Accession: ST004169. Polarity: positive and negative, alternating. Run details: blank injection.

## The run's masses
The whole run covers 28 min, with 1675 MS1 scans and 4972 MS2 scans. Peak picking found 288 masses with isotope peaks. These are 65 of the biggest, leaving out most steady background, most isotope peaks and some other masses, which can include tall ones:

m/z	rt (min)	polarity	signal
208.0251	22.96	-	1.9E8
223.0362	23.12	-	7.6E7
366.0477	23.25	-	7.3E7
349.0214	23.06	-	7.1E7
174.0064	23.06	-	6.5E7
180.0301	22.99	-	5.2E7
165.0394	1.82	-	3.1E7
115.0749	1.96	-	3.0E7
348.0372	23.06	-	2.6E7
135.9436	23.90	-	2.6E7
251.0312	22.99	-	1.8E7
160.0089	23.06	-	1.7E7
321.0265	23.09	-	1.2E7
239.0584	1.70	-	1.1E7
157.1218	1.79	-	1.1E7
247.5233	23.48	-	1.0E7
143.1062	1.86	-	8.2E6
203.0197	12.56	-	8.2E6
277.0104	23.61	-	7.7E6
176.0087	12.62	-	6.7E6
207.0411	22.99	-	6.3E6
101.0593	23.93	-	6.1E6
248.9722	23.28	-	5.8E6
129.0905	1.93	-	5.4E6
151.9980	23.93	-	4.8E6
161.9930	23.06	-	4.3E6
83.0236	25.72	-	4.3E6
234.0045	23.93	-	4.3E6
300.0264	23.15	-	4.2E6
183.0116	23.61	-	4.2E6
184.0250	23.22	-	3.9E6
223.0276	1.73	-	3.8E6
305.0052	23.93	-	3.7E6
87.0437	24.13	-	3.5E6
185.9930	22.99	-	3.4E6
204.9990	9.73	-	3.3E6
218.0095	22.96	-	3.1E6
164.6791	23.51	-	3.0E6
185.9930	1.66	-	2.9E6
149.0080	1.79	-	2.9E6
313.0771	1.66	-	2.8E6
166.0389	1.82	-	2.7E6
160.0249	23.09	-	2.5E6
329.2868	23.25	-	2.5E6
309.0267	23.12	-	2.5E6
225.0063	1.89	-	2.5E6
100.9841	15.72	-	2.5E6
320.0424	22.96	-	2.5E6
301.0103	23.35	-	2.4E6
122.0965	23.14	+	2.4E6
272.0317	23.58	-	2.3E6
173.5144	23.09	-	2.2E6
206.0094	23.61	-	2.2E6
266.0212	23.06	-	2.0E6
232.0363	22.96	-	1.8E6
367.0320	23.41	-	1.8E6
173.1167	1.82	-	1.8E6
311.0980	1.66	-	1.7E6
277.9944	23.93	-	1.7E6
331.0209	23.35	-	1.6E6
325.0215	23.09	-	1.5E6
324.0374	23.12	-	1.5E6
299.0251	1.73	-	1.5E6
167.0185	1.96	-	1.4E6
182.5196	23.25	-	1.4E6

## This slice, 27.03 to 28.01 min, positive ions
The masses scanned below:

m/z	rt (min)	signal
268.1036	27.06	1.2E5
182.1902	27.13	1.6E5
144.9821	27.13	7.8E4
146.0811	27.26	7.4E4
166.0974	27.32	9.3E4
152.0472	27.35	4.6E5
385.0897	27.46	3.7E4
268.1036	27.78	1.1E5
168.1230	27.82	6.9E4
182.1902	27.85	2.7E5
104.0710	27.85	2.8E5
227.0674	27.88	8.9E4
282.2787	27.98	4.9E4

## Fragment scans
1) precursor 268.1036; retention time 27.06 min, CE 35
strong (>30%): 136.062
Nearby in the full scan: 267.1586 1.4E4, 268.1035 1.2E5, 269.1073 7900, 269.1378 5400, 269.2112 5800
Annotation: Composition C10H14N5O4+; not identified further. This scan alone may not settle the call. (p = 0.90).
Structure candidates for C10H13N5O4 [M+H]+, most likely first: 22% Adenosine, Nc1ncnc2c1ncn2C1OC(CO)C(O)C1O | 3% 2-(hydroxymethyl)-5-(2-imino-1H-purin-9-yl)oxolane-3,4-diol, N=c1nc2c(c[nH]1)ncn2C1OC(CO)C(O)C1O | 75% not listed

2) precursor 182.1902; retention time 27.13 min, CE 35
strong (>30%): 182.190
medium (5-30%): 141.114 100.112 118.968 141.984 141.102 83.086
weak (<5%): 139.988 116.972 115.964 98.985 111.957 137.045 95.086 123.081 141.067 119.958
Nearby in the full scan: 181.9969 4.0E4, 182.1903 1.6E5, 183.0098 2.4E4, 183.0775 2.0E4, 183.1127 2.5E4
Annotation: Tentative composition C12H24N+.

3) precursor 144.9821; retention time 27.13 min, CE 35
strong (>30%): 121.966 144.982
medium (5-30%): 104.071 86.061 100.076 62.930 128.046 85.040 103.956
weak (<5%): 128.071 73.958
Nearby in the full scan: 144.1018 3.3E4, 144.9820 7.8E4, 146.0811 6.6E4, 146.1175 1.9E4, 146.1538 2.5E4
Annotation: Not annotated.

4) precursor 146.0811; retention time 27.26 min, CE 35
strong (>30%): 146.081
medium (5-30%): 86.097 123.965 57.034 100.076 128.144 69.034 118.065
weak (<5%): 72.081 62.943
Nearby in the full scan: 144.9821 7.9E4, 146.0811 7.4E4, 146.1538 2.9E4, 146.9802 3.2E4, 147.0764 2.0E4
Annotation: Ion C6H12NO3+, likely [M+H]+ of C6H11NO3; structure open. (p = 0.80)

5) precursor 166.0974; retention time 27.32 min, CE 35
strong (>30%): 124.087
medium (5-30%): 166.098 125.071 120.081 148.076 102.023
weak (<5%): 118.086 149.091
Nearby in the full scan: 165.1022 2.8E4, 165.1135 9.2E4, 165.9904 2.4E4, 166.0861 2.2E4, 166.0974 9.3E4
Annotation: Ion C8H12N3O+, likely [M+H]+ of C8H11N3O; structure open. (p = 0.84) The spectrum may be mixed.

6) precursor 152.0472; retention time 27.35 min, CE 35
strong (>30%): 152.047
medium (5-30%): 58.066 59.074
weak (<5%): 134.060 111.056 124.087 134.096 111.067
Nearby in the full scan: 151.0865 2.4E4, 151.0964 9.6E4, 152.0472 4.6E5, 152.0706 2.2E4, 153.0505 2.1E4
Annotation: [M+K]+ of C6H11NO; best candidate, uncertain: Caprolactam, OC1=NCCCCC1. This ion alone may not settle the call. (p = 0.54)

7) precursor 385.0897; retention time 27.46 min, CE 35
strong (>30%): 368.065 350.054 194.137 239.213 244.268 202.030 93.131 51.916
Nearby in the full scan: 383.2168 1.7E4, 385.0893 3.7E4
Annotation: Tentative composition C16H21N2O5S2+. (p = 0.52).
Structure candidates for C16H17NO5S2 [M+NH4]+, most likely first: 26% O=C(O)CCCCCN1C(=O)C(=Cc2ccc(O)c(O)c2)SC1=S | 6% iCRT5, COc1ccc(C=C2SC(=S)N(CCCC(=O)O)C2=O)cc1OC | 68% not listed

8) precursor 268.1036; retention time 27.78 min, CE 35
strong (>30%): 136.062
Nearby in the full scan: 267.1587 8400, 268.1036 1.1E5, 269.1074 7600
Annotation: Composition C10H14N5O4+; not identified further. This scan alone may not settle the call. (p = 0.92).
Structure candidates for C10H13N5O4 [M+H]+, most likely first: 22% Adenosine, Nc1ncnc2c1ncn2C1OC(CO)C(O)C1O | 3% 2-(hydroxymethyl)-5-(2-imino-1H-purin-9-yl)oxolane-3,4-diol, N=c1nc2c(c[nH]1)ncn2C1OC(CO)C(O)C1O | 75% not listed

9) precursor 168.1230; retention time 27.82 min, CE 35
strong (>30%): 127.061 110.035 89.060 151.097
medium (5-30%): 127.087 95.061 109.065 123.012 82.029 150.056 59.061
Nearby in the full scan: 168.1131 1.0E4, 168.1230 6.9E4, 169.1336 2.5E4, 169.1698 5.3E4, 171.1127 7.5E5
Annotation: Composition C6H18NO4+; not identified further. The spectrum may be mixed.

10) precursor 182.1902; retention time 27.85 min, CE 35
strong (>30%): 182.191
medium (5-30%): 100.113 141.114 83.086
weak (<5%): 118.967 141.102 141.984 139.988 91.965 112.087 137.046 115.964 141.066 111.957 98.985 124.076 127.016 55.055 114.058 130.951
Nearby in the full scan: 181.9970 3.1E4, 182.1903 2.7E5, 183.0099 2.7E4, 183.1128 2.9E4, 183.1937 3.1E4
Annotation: Tentative composition C12H24N+.

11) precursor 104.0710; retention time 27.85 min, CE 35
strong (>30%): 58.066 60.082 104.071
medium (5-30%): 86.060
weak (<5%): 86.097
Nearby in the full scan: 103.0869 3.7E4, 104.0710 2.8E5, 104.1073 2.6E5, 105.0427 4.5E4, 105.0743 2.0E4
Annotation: Ion C4H10NO2+, likely [M+H]+ of C4H9NO2; structure open. (p = 0.78).
Structure candidates for C4H9NO2 [M+H]+, most likely first: 9% N-Ethylglycine, CCNCC(=O)O | 9% Dimethylglycine, CN(C)CC(=O)O | 6% 2-aminobutyric acid, CCC(N)C(=O)O | 5% 2-(dimethylamino)-2-hydroxyacetaldehyde, CN(C)C(O)C=O | 4% 3-amino-1-hydroxybutan-2-one, CC(N)C(=O)CO | 67% not listed

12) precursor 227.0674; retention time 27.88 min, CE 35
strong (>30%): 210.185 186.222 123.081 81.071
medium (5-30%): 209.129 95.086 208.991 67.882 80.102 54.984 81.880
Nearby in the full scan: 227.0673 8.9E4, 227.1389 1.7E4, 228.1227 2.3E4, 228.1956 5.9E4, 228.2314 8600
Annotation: Small ions: 81.071 C6H9+.

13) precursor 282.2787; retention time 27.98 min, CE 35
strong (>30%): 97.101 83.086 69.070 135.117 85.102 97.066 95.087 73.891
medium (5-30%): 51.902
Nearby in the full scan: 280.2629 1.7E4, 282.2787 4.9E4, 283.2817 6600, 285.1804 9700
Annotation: Composition C18H36NO+; not identified further. (p = 1.00) Likely class: Fatty Acyls.

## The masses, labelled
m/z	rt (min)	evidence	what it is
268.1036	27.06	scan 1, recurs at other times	probably C10H14N5O4+ (perhaps background, or a peak's tail)
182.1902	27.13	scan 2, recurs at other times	tentatively C12H24N+ (perhaps background, or a peak's tail)
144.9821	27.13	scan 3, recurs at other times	unknown (perhaps background, or a peak's tail)
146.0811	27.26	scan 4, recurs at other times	probably C6H11NO3 [M+H]+ (perhaps background, or a peak's tail)
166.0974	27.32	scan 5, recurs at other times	probably C8H11N3O [M+H]+ (the spectrum may be mixed) (perhaps background, or a peak's tail)
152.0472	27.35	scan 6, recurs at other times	tentatively Caprolactam, C6H11NO [M+K]+, usually a lab contaminant (perhaps background, or a peak's tail)
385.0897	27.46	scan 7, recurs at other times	tentatively C16H21N2O5S2+ (perhaps background, or a peak's tail)
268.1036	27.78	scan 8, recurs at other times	probably C10H14N5O4+ (perhaps background, or a peak's tail)
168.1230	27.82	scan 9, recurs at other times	probably C6H18NO4+ (the spectrum may be mixed) (perhaps background, or a peak's tail)
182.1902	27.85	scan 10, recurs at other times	tentatively C12H24N+ (perhaps background, or a peak's tail)
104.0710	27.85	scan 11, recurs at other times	probably C4H9NO2 [M+H]+ (perhaps background, or a peak's tail)
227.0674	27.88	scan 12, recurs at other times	unknown (perhaps background, or a peak's tail)
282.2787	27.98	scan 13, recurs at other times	C18H36NO+ (perhaps background, or a peak's tail)